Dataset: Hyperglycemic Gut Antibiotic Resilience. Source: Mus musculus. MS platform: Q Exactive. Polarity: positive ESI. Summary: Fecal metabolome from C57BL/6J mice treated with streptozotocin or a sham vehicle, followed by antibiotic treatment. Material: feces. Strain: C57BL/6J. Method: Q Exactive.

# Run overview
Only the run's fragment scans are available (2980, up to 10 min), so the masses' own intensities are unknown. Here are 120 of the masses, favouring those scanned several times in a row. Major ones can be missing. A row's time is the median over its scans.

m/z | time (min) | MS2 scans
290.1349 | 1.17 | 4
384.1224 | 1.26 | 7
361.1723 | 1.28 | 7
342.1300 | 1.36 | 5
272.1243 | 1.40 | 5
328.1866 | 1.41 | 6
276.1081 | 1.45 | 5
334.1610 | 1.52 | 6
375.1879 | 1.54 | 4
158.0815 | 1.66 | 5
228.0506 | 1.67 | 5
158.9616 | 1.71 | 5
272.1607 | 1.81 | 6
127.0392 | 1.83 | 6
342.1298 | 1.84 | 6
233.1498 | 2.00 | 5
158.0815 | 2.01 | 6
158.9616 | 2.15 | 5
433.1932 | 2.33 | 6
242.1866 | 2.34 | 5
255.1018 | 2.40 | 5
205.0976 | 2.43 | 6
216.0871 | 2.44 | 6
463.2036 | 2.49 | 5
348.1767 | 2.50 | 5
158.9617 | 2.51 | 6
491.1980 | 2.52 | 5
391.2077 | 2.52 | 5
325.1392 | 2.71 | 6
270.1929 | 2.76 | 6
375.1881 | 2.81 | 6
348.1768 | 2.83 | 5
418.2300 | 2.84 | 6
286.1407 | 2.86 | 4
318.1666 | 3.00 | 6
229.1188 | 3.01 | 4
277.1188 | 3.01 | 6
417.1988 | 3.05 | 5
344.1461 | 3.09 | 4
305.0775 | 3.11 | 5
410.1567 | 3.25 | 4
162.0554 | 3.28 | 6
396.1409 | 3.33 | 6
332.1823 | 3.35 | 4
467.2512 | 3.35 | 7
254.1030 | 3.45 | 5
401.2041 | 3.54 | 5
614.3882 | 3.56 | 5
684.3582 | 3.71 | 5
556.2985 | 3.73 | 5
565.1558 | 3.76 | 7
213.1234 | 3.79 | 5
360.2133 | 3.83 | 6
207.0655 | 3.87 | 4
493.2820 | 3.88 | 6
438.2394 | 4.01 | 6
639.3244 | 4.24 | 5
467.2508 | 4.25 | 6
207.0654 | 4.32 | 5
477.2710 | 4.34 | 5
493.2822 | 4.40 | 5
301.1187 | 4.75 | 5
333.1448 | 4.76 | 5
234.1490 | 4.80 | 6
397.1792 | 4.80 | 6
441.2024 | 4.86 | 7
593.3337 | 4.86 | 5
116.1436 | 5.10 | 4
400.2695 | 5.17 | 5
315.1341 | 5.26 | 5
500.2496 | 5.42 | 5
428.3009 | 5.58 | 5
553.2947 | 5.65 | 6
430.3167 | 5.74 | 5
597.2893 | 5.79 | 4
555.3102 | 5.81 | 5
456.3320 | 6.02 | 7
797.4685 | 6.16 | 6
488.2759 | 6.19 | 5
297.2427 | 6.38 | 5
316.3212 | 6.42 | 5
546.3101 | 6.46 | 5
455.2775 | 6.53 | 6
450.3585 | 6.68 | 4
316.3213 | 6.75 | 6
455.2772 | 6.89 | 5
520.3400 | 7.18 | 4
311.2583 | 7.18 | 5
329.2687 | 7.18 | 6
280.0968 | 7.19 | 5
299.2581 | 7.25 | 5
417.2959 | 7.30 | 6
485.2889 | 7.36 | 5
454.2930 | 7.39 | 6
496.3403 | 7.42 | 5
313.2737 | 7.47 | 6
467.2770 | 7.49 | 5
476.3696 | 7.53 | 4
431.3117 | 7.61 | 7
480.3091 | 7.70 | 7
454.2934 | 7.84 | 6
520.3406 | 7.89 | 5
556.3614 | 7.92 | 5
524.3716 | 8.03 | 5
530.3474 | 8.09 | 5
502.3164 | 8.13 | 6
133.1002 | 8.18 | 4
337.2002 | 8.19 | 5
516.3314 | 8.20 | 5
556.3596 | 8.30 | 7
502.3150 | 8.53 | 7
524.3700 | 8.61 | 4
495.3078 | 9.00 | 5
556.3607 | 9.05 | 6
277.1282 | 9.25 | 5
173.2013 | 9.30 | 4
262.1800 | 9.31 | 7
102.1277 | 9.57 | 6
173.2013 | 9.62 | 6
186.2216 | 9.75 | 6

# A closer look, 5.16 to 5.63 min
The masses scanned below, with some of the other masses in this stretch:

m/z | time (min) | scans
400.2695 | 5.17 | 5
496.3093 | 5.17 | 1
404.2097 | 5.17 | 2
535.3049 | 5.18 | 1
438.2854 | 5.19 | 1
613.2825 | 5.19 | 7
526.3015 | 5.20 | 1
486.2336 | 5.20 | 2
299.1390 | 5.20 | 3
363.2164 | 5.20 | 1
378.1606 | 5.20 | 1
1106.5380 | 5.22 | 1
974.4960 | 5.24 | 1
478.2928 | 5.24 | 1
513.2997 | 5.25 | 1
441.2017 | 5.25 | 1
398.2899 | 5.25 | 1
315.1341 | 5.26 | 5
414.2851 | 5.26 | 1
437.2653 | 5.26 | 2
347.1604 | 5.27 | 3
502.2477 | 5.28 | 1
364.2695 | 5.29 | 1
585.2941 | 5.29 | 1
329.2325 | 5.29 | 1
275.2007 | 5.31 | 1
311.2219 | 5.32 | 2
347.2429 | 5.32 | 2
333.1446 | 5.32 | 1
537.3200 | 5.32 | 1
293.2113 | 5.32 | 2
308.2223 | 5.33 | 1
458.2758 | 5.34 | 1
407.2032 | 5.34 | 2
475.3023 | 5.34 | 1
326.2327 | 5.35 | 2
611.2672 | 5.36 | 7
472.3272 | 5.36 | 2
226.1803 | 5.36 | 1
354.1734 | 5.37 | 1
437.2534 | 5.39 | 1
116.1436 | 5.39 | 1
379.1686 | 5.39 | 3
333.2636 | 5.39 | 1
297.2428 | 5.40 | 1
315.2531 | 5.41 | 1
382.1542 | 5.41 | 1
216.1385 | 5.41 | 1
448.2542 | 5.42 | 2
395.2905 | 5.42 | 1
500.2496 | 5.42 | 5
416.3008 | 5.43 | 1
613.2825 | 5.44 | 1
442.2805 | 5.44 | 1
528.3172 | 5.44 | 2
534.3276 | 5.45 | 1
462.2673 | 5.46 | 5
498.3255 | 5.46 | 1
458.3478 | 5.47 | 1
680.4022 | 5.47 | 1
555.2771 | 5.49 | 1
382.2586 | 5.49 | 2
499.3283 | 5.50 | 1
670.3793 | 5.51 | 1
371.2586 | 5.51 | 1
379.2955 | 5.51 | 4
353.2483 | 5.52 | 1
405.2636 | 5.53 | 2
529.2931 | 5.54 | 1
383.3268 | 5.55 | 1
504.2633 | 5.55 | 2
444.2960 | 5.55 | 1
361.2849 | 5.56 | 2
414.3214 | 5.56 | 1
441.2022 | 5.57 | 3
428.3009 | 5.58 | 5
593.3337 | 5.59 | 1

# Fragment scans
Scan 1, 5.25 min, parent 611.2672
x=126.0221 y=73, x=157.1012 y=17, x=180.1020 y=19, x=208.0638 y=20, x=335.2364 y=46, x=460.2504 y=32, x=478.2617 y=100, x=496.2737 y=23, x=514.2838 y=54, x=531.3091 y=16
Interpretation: Ion C26H47N2O10S2+, likely [M+NH4]+ of C26H43NO10S2; structure open. Estimated probability 0.85.
Peak formulas, by exact mass: 126.0221 = C2H8NO3S+ | 157.1012 = C12H13+ | 180.1020 = C10H14NO2+ | 208.0638 = C7H14NO4S+ | 460.2504 = C23H40O7S+• | 514.2838 = C26H44NO7S+ | 531.3091 = C26H47N2O7S+
Candidates for C26H43NO10S2 [M+NH4]+, with the chance of each: CC(CCC(=O)NCCS(=O)(=O)O)C1CCC2C3C(=O)CC4CC(OS(=O)(=O)O)CCC4(C)C3CC(O)C12C (in silico): 0.06 | CC(CCC(=O)NCCS(=O)(=O)O)C1CCC2C3C(OS(=O)(=O)O)CC4CC(=O)CCC4(C)C3CC(O)C12C (in silico): 0.04 | other: 0.90

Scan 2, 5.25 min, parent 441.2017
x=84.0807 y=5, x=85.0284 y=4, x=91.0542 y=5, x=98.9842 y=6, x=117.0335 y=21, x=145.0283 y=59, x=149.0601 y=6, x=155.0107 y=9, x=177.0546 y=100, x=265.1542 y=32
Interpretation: Likely Diferuloyl putrescine, COc1cc(C=CC(=O)NCCCCNC(=O)C=Cc2ccc(O)c(OC)c2)ccc1O (C24H28N2O6, [M+H]+). Estimated probability 0.84. Likely class: Cinnamic acids and derivatives.
Peak formulas, by exact mass: 84.0807 = C5H10N+ | 85.0284 = C4H5O2+ | 91.0542 = C7H7+ benzyl/tropylium | 117.0335 = C8H5O+ | 145.0283 = C9H5O2+ | 149.0601 = C9H9O2+ | 177.0546 = C10H9O3+ feruloyl acylium | 265.1542 = C14H21N2O3+
Candidates for C24H28N2O6 [M+H]+, with the chance of each: Diferuloyl putrescine, COc1cc(C=CC(=O)NCCCCNC(=O)C=Cc2ccc(O)c(OC)c2)ccc1O: 0.84 | other: 0.16

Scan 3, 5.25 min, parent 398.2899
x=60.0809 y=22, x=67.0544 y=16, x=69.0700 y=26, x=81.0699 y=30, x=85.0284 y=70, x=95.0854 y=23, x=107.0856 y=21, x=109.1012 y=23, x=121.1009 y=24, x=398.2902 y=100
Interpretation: [M+H]+ of CAR 15:2;O, C22H39NO5 (rule-based lipid annotation).
Peak formulas, by exact mass: 60.0809 = C3H10N+ | 67.0544 = C5H7+ | 69.0700 = C5H9+ | 81.0699 = C6H9+ | 85.0284 = C4H5O2+ | 95.0854 = C7H11+ | 107.0856 = C8H11+ | 109.1012 = C8H13+ | 121.1009 = C9H13+ | 398.2902 = C22H40NO5+ (precursor)

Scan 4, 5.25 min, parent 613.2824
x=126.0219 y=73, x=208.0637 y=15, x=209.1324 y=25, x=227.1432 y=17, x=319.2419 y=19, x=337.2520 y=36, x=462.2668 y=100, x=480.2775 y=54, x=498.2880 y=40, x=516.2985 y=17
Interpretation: Composition C26H49N2O10S2+; not identified further. Estimated probability 0.97.
Peak formulas, by exact mass: 126.0219 = C2H8NO3S+ | 208.0637 = C7H14NO4S+ | 227.1432 = C16H19O+ | 516.2985 = C26H46NO7S+

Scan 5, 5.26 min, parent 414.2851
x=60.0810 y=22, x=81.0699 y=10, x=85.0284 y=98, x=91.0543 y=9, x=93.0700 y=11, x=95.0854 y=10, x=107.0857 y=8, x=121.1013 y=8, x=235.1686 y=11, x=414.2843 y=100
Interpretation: CAR 15:2;O2, C22H39NO6, [M+H]+; acylcarnitine by its class-specific fragments.
Peak formulas, by exact mass: 60.0810 = C3H10N+ | 81.0699 = C6H9+ | 85.0284 = C4H5O2+ | 91.0543 = C7H7+ | 93.0700 = C7H9+ | 95.0854 = C7H11+ | 107.0857 = C8H11+ | 121.1013 = C9H13+ | 235.1686 = C15H23O2+ | 414.2843 = C22H40NO6+ (precursor)

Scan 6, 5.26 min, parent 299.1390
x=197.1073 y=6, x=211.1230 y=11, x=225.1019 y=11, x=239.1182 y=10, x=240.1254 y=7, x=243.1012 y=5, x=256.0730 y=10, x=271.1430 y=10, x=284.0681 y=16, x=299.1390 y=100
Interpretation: Best ion formula, uncertain: C17H19N2O3+. Estimated probability 0.55.
Peak formulas, by exact mass: 197.1073 = C13H13N2+ | 211.1230 = C14H15N2+ | 225.1019 = C14H13N2O+ | 239.1182 = C15H15N2O+ | 240.1254 = C15H16N2O+• | 243.1012 = C15H15O3+ | 299.1390 = C17H19N2O3+ (precursor)

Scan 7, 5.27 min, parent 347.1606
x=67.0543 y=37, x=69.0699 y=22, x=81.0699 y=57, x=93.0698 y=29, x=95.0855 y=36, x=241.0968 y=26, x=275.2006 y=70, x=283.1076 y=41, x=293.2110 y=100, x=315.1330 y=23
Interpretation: Best ion formula, uncertain: C18H23N2O5+. The call may need more than this one scan. Estimated probability 0.76.
Peak formulas, by exact mass: 67.0543 = C5H7+ | 69.0699 = C5H9+ | 81.0699 = C6H9+ | 93.0698 = C7H9+ | 95.0855 = C7H11+ | 241.0968 = C14H13N2O2+ | 283.1076 = C16H15N2O3+ | 315.1330 = C17H19N2O4+

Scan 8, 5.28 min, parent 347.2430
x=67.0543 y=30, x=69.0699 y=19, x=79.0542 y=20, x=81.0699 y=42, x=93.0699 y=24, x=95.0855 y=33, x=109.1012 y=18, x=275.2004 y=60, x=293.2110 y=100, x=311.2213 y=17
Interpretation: Ion C18H35O6+, likely [M+H]+ of C18H34O6; structure open. Estimated probability 0.97.
Peak formulas, by exact mass: 67.0543 = C5H7+ | 69.0699 = C5H9+ | 79.0542 = C6H7+ | 81.0699 = C6H9+ | 93.0699 = C7H9+ | 95.0855 = C7H11+ | 109.1012 = C8H13+ | 275.2004 = C18H27O2+ | 293.2110 = C18H29O3+ | 311.2213 = C18H31O4+

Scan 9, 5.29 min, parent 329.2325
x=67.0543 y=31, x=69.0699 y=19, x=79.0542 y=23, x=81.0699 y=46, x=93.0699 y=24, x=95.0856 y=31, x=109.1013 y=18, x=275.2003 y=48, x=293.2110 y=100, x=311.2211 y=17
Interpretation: Appears at about the same time as scan 8, and together they fit one molecule, C18H34O6, as [M+H]+ there and [M+H-H2O]+ here. The ion is then C18H33O5+.
Peak formulas, by exact mass: 67.0543 = C5H7+ | 69.0699 = C5H9+ | 79.0542 = C6H7+ | 81.0699 = C6H9+ | 93.0699 = C7H9+ | 95.0856 = C7H11+ | 109.1013 = C8H13+ | 275.2003 = C18H27O2+ | 293.2110 = C18H29O3+ | 311.2211 = C18H31O4+

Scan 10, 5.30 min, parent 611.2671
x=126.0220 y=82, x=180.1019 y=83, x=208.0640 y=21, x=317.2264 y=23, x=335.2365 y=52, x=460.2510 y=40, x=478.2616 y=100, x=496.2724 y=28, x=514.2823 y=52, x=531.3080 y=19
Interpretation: Ion C26H47N2O10S2+, likely [M+NH4]+ of C26H43NO10S2; structure open. Estimated probability 0.84.
Peak formulas, by exact mass: 126.0220 = C2H8NO3S+ | 180.1019 = C10H14NO2+ | 208.0640 = C7H14NO4S+ | 514.2823 = C26H44NO7S+ | 531.3080 = C26H47N2O7S+
Candidates for C26H43NO10S2 [M+NH4]+, with the chance of each: CC(CCC(=O)NCCS(=O)(=O)O)C1CCC2C3C(=O)CC4CC(OS(=O)(=O)O)CCC4(C)C3CC(O)C12C (in silico): 0.06 | CC(CCC(=O)NCCS(=O)(=O)O)C1CCC2C3C(OS(=O)(=O)O)CC4CC(=O)CCC4(C)C3CC(O)C12C (in silico): 0.04 | other: 0.90

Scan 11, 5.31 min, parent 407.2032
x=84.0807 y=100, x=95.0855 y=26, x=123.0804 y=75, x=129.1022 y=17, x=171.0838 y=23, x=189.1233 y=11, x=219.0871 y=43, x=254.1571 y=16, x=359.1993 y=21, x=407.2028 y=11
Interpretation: Ion C18H35N2O4S2+, likely [M+H]+ of C18H34N2O4S2; structure open. Estimated probability 0.93.
Peak formulas, by exact mass: 84.0807 = C5H10N+ | 95.0855 = C7H11+ | 123.0804 = C8H11O+ | 129.1022 = C6H13N2O+ | 171.0838 = C9H15OS+ | 189.1233 = C8H17N2O3+ | 219.0871 = C10H19OS2+ | 254.1571 = C14H24NOS+ | 359.1993 = C17H31N2O4S+ | 407.2028 = C18H35N2O4S2+ (precursor)
Candidates for C18H34N2O4S2 [M+H]+, with the chance of each: CSCCC(CCCCC(=O)NCCCCC(NC(C)=O)C(=O)O)SC (in silico): 0.12 | other: 0.88

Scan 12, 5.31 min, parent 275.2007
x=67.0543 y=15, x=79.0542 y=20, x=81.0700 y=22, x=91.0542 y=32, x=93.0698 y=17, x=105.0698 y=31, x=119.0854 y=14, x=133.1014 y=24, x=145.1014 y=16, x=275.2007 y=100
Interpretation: Composition C18H27O2+; not identified further. Possibly formed in the source. Estimated probability 1.00.
Peak formulas, by exact mass: 67.0543 = C5H7+ | 79.0542 = C6H7+ | 81.0700 = C6H9+ | 91.0542 = C7H7+ | 93.0698 = C7H9+ | 105.0698 = C8H9+ | 119.0854 = C9H11+ | 133.1014 = C10H13+ | 145.1014 = C11H13+ | 275.2007 = C18H27O2+ (precursor)

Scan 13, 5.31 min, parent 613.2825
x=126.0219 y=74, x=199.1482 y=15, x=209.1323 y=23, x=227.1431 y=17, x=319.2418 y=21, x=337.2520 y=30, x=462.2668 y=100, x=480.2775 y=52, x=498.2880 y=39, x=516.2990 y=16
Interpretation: Composition C26H49N2O10S2+; not identified further. Estimated probability 0.97.
Peak formulas, by exact mass: 126.0219 = C2H8NO3S+ | 199.1482 = C15H19+ | 227.1431 = C16H19O+ | 516.2990 = C26H46NO7S+

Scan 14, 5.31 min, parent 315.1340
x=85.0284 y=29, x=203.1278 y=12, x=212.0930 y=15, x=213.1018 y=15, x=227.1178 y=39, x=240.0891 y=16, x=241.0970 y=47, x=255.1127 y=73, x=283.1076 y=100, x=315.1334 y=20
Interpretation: Composition C17H19N2O4+; not identified further. Estimated probability 1.00.
Peak formulas, by exact mass: 85.0284 = C4H5O2+ | 213.1018 = C13H13N2O+ | 227.1178 = C14H15N2O+ | 240.0891 = C14H12N2O2+• | 241.0970 = C14H13N2O2+ | 255.1127 = C15H15N2O2+ | 283.1076 = C16H15N2O3+ | 315.1334 = C17H19N2O4+ (precursor)

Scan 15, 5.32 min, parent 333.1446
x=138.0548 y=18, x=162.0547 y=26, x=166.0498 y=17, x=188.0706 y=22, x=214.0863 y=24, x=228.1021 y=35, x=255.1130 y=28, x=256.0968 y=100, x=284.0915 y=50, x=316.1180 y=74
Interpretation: Composition C17H21N2O5+; not identified further. Estimated probability 0.98.
Peak formulas, by exact mass: 138.0548 = C7H8NO2+ | 162.0547 = C9H8NO2+ | 166.0498 = C8H8NO3+ | 188.0706 = C11H10NO2+ | 214.0863 = C13H12NO2+ | 228.1021 = C14H14NO2+ | 255.1130 = C15H15N2O2+ | 256.0968 = C15H14NO3+ | 284.0915 = C16H14NO4+ | 316.1180 = C17H18NO5+

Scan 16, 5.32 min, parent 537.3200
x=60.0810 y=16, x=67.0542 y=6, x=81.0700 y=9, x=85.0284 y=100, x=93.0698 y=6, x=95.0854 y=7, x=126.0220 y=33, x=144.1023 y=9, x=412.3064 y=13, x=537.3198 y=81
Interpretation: Ion C25H49N2O8S+, likely [M+H]+ of C25H48N2O8S; structure open. Estimated probability 0.98.
Peak formulas, by exact mass: 60.0810 = C3H10N+ | 67.0542 = C5H7+ | 81.0700 = C6H9+ | 85.0284 = C4H5O2+ | 93.0698 = C7H9+ | 95.0854 = C7H11+ | 126.0220 = C2H8NO3S+ | 144.1023 = C7H14NO2+ | 412.3064 = C23H42NO5+ | 537.3198 = C25H49N2O8S+ (precursor)
Candidates for C25H48N2O8S [M+H]+, with the chance of each: C[N+](C)(C)CC(CC(=O)[O-])OC(=O)CCCCCCCCCCCCCCC(=O)NCCS(=O)(=O)O (in silico): 0.21 | other: 0.79

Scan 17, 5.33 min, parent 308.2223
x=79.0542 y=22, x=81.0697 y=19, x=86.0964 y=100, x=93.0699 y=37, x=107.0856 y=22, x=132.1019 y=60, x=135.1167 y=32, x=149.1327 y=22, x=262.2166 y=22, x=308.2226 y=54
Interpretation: Level 3: related to FA 10:2 amide of leucine, with +C2H2 (+26.0157 Da). 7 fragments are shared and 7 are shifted. Likely C18H29NO3, observed as [M+H]+. Probably C2H2 more (two carbons and a double bond); the site is not known. Treat the relationship as a lead only.
Peak formulas, by exact mass: 79.0542 = C6H7+ | 81.0697 = C6H9+ | 86.0964 = C5H12N+ | 93.0699 = C7H9+ | 107.0856 = C8H11+ | 132.1019 = C6H14NO2+ | 135.1167 = C10H15+ | 149.1327 = C11H17+ | 262.2166 = C17H28NO+ | 308.2226 = C18H30NO3+ (precursor)

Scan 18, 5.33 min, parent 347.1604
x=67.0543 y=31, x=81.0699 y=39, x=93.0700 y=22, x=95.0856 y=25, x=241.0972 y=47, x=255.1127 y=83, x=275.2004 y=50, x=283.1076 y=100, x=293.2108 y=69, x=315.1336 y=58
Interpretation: Ion C18H23N2O5+, likely [M+H]+ of C18H22N2O5; structure open. This scan alone may not settle the call. Estimated probability 0.85.
Peak formulas, by exact mass: 67.0543 = C5H7+ | 81.0699 = C6H9+ | 93.0700 = C7H9+ | 95.0856 = C7H11+ | 241.0972 = C14H13N2O2+ | 255.1127 = C15H15N2O2+ | 283.1076 = C16H15N2O3+ | 315.1336 = C17H19N2O4+

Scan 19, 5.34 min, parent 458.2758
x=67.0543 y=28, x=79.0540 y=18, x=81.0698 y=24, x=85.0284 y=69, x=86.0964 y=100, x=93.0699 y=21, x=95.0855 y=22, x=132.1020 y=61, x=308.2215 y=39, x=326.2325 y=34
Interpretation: Composition C23H40NO8+; not identified further. Estimated probability 0.98.
Peak formulas, by exact mass: 67.0543 = C5H7+ | 79.0540 = C6H7+ | 81.0698 = C6H9+ | 85.0284 = C4H5O2+ | 86.0964 = C5H12N+ | 93.0699 = C7H9+ | 95.0855 = C7H11+ | 132.1020 = C6H14NO2+ | 308.2215 = C18H30NO3+ | 326.2325 = C18H32NO4+

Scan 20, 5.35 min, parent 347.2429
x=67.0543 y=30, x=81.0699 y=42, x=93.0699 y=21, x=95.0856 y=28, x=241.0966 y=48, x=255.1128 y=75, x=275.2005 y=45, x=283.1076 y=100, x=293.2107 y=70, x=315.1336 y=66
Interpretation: Ion C18H35O6+, likely [M+H]+ of C18H34O6; structure open. Estimated probability 0.98.
Peak formulas, by exact mass: 67.0543 = C5H7+ | 81.0699 = C6H9+ | 93.0699 = C7H9+ | 95.0856 = C7H11+ | 275.2005 = C18H27O2+ | 293.2107 = C18H29O3+

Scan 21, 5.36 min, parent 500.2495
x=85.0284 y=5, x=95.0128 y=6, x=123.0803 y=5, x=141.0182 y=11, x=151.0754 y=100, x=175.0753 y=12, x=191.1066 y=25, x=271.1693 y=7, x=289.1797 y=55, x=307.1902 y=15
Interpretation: Ion C24H38NO10+, likely [M+NH4]+ of C24H34O10; structure open. Estimated probability 0.98.
Peak formulas, by exact mass: 85.0284 = C4H5O2+ | 95.0128 = C5H3O2+ | 123.0803 = C8H11O+ | 141.0182 = C6H5O4+ | 151.0754 = C9H11O2+ | 175.0753 = C11H11O2+ | 191.1066 = C12H15O2+ | 271.1693 = C18H23O2+ | 289.1797 = C18H25O3+ | 307.1902 = C18H27O4+

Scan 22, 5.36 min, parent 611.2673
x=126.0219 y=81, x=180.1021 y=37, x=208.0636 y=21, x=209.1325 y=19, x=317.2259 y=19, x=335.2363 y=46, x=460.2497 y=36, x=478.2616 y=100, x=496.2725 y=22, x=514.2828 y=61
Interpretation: Ion C26H47N2O10S2+, likely [M+NH4]+ of C26H43NO10S2; structure open. Estimated probability 0.85.
Peak formulas, by exact mass: 126.0219 = C2H8NO3S+ | 180.1021 = C10H14NO2+ | 208.0636 = C7H14NO4S+ | 460.2497 = C23H40O7S+• | 514.2828 = C26H44NO7S+
Candidates for C26H43NO10S2 [M+NH4]+, with the chance of each: CC(CCC(=O)NCCS(=O)(=O)O)C1CCC2C3C(=O)CC4CC(OS(=O)(=O)O)CCC4(C)C3CC(O)C12C (in silico): 0.06 | CC(CCC(=O)NCCS(=O)(=O)O)C1CCC2C3C(OS(=O)(=O)O)CC4CC(=O)CCC4(C)C3CC(O)C12C (in silico): 0.04 | other: 0.90

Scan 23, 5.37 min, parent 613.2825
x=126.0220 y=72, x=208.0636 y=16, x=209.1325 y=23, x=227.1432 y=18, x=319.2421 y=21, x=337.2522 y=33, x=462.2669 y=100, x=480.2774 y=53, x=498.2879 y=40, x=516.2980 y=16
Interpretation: Composition C26H49N2O10S2+; not identified further. Estimated probability 0.97.
Peak formulas, by exact mass: 126.0220 = C2H8NO3S+ | 208.0636 = C7H14NO4S+ | 227.1432 = C16H19O+ | 516.2980 = C26H46NO7S+

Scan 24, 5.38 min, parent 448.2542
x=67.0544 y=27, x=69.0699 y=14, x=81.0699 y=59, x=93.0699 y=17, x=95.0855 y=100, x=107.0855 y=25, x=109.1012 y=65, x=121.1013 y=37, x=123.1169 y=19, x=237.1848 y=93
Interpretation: Ion C21H38NO9+, likely [M+NH4]+ of C21H34O9; structure open. Estimated probability 0.97.
Peak formulas, by exact mass: 67.0544 = C5H7+ | 69.0699 = C5H9+ | 81.0699 = C6H9+ | 93.0699 = C7H9+ | 95.0855 = C7H11+ | 107.0855 = C8H11+ | 109.1012 = C8H13+ | 121.1013 = C9H13+ | 123.1169 = C9H15+ | 237.1848 = C15H25O2+

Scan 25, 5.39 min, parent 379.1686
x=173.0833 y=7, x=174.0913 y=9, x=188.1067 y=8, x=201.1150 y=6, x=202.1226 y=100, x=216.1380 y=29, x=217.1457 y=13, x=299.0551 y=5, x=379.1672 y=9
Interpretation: Formula candidates: C19H27N2O4S+, score 0.64. The first would be C19H26N2O4S as [M+H]+. Under C19H27N2O4S+: assigned ions: 216.1380 C14H18NO+, 202.1226 C13H16NO+, 188.1067 C12H14NO+, 174.0913 C11H12NO+. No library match.

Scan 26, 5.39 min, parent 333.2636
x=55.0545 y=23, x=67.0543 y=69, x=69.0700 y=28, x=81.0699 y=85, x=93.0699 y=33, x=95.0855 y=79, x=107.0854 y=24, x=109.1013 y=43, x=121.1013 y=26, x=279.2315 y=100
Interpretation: Ion C18H37O5+, likely [M+H]+ of C18H36O5; structure open. Estimated probability 0.97. Likely class: Fatty Acyls.
Peak formulas, by exact mass: 55.0545 = C4H7+ | 67.0543 = C5H7+ | 69.0700 = C5H9+ | 81.0699 = C6H9+ | 93.0699 = C7H9+ | 95.0855 = C7H11+ | 107.0854 = C8H11+ | 109.1013 = C8H13+ | 121.1013 = C9H13+ | 279.2315 = C18H31O2+
Candidates for C18H36O5 [M+H]+, with the chance of each: CCCCCC(O)C(O)CC(O)CCCCCCCCC(=O)O (in silico): 0.05 | 9,10,13-trihydroxystearic acid, CCCCCC(O)CCC(O)C(O)CCCCCCCC(=O)O: 0.04 | 9,12,13-trihydroxyoctadecanoic acid, CCCCCC(O)C(O)CCC(O)CCCCCCCC(=O)O (in silico): 0.03 | other: 0.88

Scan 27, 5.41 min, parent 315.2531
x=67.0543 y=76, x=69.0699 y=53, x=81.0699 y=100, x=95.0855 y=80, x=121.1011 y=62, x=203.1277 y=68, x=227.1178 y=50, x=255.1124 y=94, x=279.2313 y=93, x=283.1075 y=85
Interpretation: Composition C18H35O4+; not identified further. Estimated probability 1.00.
Peak formulas, by exact mass: 67.0543 = C5H7+ | 69.0699 = C5H9+ | 81.0699 = C6H9+ | 95.0855 = C7H11+ | 121.1011 = C9H13+ | 203.1277 = C10H19O4+ | 279.2313 = C18H31O2+

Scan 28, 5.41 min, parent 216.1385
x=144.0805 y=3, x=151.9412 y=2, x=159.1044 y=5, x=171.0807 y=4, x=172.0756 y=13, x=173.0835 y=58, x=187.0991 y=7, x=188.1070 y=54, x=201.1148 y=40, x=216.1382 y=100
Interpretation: Composition C14H18NO+; not identified further. Estimated probability 1.00.
Peak formulas, by exact mass: 144.0805 = C10H10N+ | 171.0807 = C12H11O+ | 172.0756 = C11H10NO+ | 173.0835 = C11H11NO+• | 187.0991 = C12H13NO+• | 188.1070 = C12H14NO+ | 201.1148 = C13H15NO+• | 216.1382 = C14H18NO+ (precursor)

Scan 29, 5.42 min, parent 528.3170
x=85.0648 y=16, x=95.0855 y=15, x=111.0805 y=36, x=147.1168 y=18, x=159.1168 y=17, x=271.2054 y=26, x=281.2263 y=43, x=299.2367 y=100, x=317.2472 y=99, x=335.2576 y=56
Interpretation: Ion C27H46NO9+, likely [M+NH4]+ of C27H42O9; structure open. Estimated probability 0.98. Likely class: Steroids and steroid derivatives.
Peak formulas, by exact mass: 85.0648 = C5H9O+ | 95.0855 = C7H11+ | 111.0805 = C7H11O+ | 147.1168 = C11H15+ | 159.1168 = C12H15+ | 271.2054 = C19H27O+ | 281.2263 = C21H29+ | 299.2367 = C21H31O+ | 317.2472 = C21H33O2+ | 335.2576 = C21H35O3+
Candidates for C27H42O9 [M+NH4]+, with the chance of each: 17alpha-hydroxypregnanolone glucuronide, CC(=O)C1(O)CCC2C3CCC4CC(OC5OC(C(=O)O)C(O)C(O)C5O)CCC4(C)C3CCC21C: 0.10 | other: 0.90

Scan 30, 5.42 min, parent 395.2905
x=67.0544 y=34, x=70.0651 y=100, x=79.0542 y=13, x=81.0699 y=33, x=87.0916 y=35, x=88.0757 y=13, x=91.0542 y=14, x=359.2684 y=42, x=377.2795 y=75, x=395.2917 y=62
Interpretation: Composition C22H39N2O4+; not identified further. Estimated probability 0.97.
Peak formulas, by exact mass: 67.0544 = C5H7+ | 70.0651 = C4H8N+ | 79.0542 = C6H7+ | 81.0699 = C6H9+ | 87.0916 = C4H11N2+ | 88.0757 = C4H10NO+ | 91.0542 = C7H7+ | 359.2684 = C22H35N2O2+ | 377.2795 = C22H37N2O3+ | 395.2917 = C22H39N2O4+ (precursor)

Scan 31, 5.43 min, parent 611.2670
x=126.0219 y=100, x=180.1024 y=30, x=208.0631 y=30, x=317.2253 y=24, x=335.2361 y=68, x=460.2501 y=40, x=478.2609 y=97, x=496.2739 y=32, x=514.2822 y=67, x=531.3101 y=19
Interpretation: Ion C26H47N2O10S2+, likely [M+NH4]+ of C26H43NO10S2; structure open. Estimated probability 0.85.
Peak formulas, by exact mass: 126.0219 = C2H8NO3S+ | 180.1024 = C10H14NO2+ | 460.2501 = C23H40O7S+• | 514.2822 = C26H44NO7S+ | 531.3101 = C26H47N2O7S+
Candidates for C26H43NO10S2 [M+NH4]+, with the chance of each: CC(CCC(=O)NCCS(=O)(=O)O)C1CCC2C3C(=O)CC4CC(OS(=O)(=O)O)CCC4(C)C3CC(O)C12C (in silico): 0.06 | CC(CCC(=O)NCCS(=O)(=O)O)C1CCC2C3C(OS(=O)(=O)O)CC4CC(=O)CCC4(C)C3CC(O)C12C (in silico): 0.04 | other: 0.90

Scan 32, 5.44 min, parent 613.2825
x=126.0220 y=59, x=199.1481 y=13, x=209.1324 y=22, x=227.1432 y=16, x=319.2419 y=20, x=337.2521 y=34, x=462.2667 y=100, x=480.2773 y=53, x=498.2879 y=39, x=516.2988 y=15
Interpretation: Composition C26H49N2O10S2+; not identified further. Estimated probability 0.97.
Peak formulas, by exact mass: 126.0220 = C2H8NO3S+ | 199.1481 = C15H19+ | 227.1432 = C16H19O+ | 516.2988 = C26H46NO7S+

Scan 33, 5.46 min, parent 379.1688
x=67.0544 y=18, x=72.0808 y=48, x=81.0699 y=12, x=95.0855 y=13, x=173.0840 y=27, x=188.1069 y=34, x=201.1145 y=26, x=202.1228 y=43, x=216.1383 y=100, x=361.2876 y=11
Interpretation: Formula candidates: C19H27N2O4S+, score 0.65. The first would be C19H26N2O4S as [M+H]+. Under C19H27N2O4S+: peaks explained: 216.1383 C14H18NO+, 202.1228 C13H16NO+, 188.1069 C12H14NO+, 95.0855 C7H11+, 81.0699 C6H9+, 72.0808 C4H10N+, 67.0544 C5H7+. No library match.

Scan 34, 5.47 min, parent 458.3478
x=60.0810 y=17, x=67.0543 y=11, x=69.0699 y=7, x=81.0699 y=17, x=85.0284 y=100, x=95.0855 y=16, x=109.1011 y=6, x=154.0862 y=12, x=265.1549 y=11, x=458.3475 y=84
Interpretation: Level 3: CAR 18:1;O2 | C25H47NO6 | [M+H]+.
Peak formulas, by exact mass: 60.0810 = C3H10N+ | 67.0543 = C5H7+ | 69.0699 = C5H9+ | 81.0699 = C6H9+ | 85.0284 = C4H5O2+ | 95.0855 = C7H11+ | 109.1011 = C8H13+ | 154.0862 = C8H12NO2+ | 458.3475 = C25H48NO6+ (precursor)

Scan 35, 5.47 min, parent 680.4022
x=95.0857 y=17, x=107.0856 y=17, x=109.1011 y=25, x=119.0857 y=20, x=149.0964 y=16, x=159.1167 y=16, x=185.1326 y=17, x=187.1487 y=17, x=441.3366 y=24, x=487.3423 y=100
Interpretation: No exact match. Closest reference: 3-(Hexopyranosyloxy)-2,6,23-trihydroxyolean-12-en-28-oic acid, CC1(C)CCC2(C(=O)O)CCC3(C)C(=CCC4C5(C)CC(O)C(OC6OC(CO)C(O)C(O)C6O)C(C)(CO)C5C(O)CC43C)C2C1 ([M+NH4]+ 684.4317), shifted by -4.0313 (-H4). 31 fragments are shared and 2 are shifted. Likely C36H54O11, observed as [M+NH4]+. Treat the relationship as a lead only.
Peak formulas, by exact mass: 95.0857 = C7H11+ | 107.0856 = C8H11+ | 109.1011 = C8H13+ | 119.0857 = C9H11+ | 159.1167 = C12H15+ | 185.1326 = C14H17+ | 187.1487 = C14H19+ | 441.3366 = C29H45O3+ | 487.3423 = C30H47O5+

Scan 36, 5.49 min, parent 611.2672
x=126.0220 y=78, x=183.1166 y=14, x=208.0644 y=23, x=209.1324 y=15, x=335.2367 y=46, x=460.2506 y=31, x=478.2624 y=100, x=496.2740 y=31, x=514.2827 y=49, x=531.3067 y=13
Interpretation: Ion C26H47N2O10S2+, likely [M+NH4]+ of C26H43NO10S2; structure open. Estimated probability 0.85.
Peak formulas, by exact mass: 126.0220 = C2H8NO3S+ | 183.1166 = C14H15+ | 208.0644 = C7H14NO4S+ | 460.2506 = C23H40O7S+• | 514.2827 = C26H44NO7S+
Candidates for C26H43NO10S2 [M+NH4]+, with the chance of each: CC(CCC(=O)NCCS(=O)(=O)O)C1CCC2C3C(=O)CC4CC(OS(=O)(=O)O)CCC4(C)C3CC(O)C12C (in silico): 0.06 | CC(CCC(=O)NCCS(=O)(=O)O)C1CCC2C3C(OS(=O)(=O)O)CC4CC(=O)CCC4(C)C3CC(O)C12C (in silico): 0.04 | other: 0.90

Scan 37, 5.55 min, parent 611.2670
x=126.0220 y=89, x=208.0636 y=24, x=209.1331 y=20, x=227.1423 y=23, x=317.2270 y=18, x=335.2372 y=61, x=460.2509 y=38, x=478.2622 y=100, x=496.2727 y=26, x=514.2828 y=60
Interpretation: Ion C26H47N2O10S2+, likely [M+NH4]+ of C26H43NO10S2; structure open. Estimated probability 0.85.
Peak formulas, by exact mass: 126.0220 = C2H8NO3S+ | 208.0636 = C7H14NO4S+ | 209.1331 = C16H17+ | 227.1423 = C16H19O+ | 317.2270 = C24H29+ | 514.2828 = C26H44NO7S+
Candidates for C26H43NO10S2 [M+NH4]+, with the chance of each: CC(CCC(=O)NCCS(=O)(=O)O)C1CCC2C3C(=O)CC4CC(OS(=O)(=O)O)CCC4(C)C3CC(O)C12C (in silico): 0.06 | CC(CCC(=O)NCCS(=O)(=O)O)C1CCC2C3C(OS(=O)(=O)O)CC4CC(=O)CCC4(C)C3CC(O)C12C (in silico): 0.04 | other: 0.90

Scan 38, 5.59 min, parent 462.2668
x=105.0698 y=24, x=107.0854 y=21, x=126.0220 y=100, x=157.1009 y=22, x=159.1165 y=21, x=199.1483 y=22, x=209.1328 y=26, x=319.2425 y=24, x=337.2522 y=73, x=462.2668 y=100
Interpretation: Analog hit: (((7a,12b)-7,12-dihydroxy-24-oxocholan-24-yl)amino)ethanesulfonic acid | CC(CCC(=O)NCCS(=O)(=O)O)C1CCC2C3C(O)CC4CCCCC4(C)C3CC(O)C12C | [M+H-2H2O]+ | delta -2.0157 | -H2. (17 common, 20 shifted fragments) That gives C26H40NO4S+. The scaffold is a hypothesis.
Peak formulas, by exact mass: 105.0698 = C8H9+ | 107.0854 = C8H11+ | 126.0220 = C2H8NO3S+ | 157.1009 = C12H13+ | 159.1165 = C12H15+ | 199.1483 = C15H19+ | 209.1328 = C16H17+ | 319.2425 = C24H31+ | 337.2522 = C24H33O+ | 462.2668 = C26H40NO4S+ (precursor)

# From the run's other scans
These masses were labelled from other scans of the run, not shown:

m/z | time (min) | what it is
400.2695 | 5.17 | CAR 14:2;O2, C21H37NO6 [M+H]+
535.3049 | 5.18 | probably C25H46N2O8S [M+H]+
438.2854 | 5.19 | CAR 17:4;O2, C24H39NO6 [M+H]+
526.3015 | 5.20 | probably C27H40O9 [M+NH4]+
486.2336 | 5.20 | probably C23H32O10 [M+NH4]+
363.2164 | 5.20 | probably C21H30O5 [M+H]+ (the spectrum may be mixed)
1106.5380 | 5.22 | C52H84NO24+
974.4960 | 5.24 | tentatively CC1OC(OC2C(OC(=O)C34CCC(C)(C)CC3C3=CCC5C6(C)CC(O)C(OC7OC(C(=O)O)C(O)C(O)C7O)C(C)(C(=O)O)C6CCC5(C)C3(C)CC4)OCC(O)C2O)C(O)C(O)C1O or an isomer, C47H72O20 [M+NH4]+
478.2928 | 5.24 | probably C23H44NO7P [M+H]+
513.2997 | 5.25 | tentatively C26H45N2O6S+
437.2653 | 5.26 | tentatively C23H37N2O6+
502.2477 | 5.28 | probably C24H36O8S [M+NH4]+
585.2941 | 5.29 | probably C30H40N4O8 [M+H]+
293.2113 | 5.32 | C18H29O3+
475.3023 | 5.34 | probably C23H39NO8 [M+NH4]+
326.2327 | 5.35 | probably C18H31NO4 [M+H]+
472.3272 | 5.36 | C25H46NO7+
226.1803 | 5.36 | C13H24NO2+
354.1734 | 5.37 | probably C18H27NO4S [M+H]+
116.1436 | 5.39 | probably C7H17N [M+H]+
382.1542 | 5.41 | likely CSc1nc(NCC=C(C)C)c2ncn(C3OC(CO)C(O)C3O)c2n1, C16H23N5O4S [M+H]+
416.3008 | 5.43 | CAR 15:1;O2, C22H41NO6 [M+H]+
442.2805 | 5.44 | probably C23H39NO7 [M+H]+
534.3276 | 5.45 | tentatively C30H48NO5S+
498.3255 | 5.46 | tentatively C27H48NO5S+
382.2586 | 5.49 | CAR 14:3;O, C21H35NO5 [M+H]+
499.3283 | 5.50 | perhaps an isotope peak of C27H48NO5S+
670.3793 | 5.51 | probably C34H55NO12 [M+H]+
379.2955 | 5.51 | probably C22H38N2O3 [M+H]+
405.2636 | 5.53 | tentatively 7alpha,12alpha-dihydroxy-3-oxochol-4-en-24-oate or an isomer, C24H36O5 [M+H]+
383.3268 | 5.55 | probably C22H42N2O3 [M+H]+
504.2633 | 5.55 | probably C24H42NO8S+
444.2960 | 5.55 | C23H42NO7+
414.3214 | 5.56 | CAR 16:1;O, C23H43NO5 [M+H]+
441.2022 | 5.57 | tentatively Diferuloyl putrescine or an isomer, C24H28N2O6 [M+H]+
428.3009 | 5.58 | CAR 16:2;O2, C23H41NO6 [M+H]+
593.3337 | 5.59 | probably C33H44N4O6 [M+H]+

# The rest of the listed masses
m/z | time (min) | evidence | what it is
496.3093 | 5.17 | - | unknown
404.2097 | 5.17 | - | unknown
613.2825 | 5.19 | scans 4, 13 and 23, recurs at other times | C26H49N2O10S2+ (perhaps background, or a peak's tail)
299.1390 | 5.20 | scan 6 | tentatively C17H19N2O3+
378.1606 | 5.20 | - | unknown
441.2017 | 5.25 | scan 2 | likely Diferuloyl putrescine, C24H28N2O6 [M+H]+
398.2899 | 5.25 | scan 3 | CAR 15:2;O, C22H39NO5 [M+H]+
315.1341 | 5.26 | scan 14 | C17H19N2O4+
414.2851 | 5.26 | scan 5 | CAR 15:2;O2, C22H39NO6 [M+H]+
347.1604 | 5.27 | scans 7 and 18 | probably C18H22N2O5 [M+H]+
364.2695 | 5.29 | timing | probably [M+NH4]+ of the molecule that gives 347.2429 (C18H34O6)
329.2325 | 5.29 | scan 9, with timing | probably [M+H-H2O]+ of the molecule that gives 347.2429 (C18H34O6)
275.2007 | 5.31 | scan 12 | C18H27O2+
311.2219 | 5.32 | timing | probably [M+H-2H2O]+ of the molecule that gives 347.2429 (C18H34O6)
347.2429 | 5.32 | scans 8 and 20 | probably C18H34O6 [M+H]+
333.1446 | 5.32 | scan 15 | C17H21N2O5+
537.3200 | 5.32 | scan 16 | probably C25H48N2O8S [M+H]+
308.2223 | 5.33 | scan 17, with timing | probably [M+H-H2O]+ of the molecule that gives 326.2327 (C18H31NO4)
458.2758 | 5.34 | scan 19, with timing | probably [M+H]+ of the molecule that gives 475.3023 (C23H39NO8)
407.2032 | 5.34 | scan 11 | probably C18H34N2O4S2 [M+H]+
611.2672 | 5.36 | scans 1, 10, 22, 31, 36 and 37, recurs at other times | probably C26H43NO10S2 [M+NH4]+ (perhaps background, or a peak's tail)
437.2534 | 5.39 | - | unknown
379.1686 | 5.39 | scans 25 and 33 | unknown
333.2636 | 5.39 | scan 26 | probably C18H36O5 [M+H]+
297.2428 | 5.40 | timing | probably [M+H-2H2O]+ of the molecule that gives 333.2636 (C18H36O5)
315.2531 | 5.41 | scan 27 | C18H35O4+
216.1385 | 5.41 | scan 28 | C14H18NO+
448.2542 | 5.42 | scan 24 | probably C21H34O9 [M+NH4]+
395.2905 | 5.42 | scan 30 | C22H39N2O4+
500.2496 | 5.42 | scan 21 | probably C24H34O10 [M+NH4]+
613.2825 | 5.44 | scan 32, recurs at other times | C26H49N2O10S2+ (perhaps background, or a peak's tail)
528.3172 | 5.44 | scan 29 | probably C27H42O9 [M+NH4]+
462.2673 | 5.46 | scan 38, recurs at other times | C26H40NO4S+ (perhaps background, or a peak's tail)
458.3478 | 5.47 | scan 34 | CAR 18:1;O2, C25H47NO6 [M+H]+
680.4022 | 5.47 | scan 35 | probably C36H54O11 [M+NH4]+
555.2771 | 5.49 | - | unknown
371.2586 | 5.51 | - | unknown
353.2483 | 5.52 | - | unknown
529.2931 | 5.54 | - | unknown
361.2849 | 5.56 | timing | probably [M+H-H2O]+ of the molecule that gives 379.2955 (C22H38N2O3)

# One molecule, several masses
- At 5.32 min, 4 masses probably come from one molecule, C18H34O6: 347.2429 [M+H]+, 364.2695 [M+NH4]+, 329.2325 [M+H-H2O]+ and 311.2219 [M+H-2H2O]+.
- At 5.34 min, 2 masses probably come from one molecule, C23H39NO8: 475.3023 [M+NH4]+ and 458.2758 [M+H]+.
- At 5.35 min, 2 masses probably come from one molecule, C18H31NO4: 326.2327 [M+H]+ and 308.2223 [M+H-H2O]+.
- At 5.39 min, 2 masses probably come from one molecule, C18H36O5: 333.2636 [M+H]+ and 297.2428 [M+H-2H2O]+.
- At 5.51 min, 2 masses probably come from one molecule, C22H38N2O3: 379.2955 [M+H]+ and 361.2849 [M+H-H2O]+.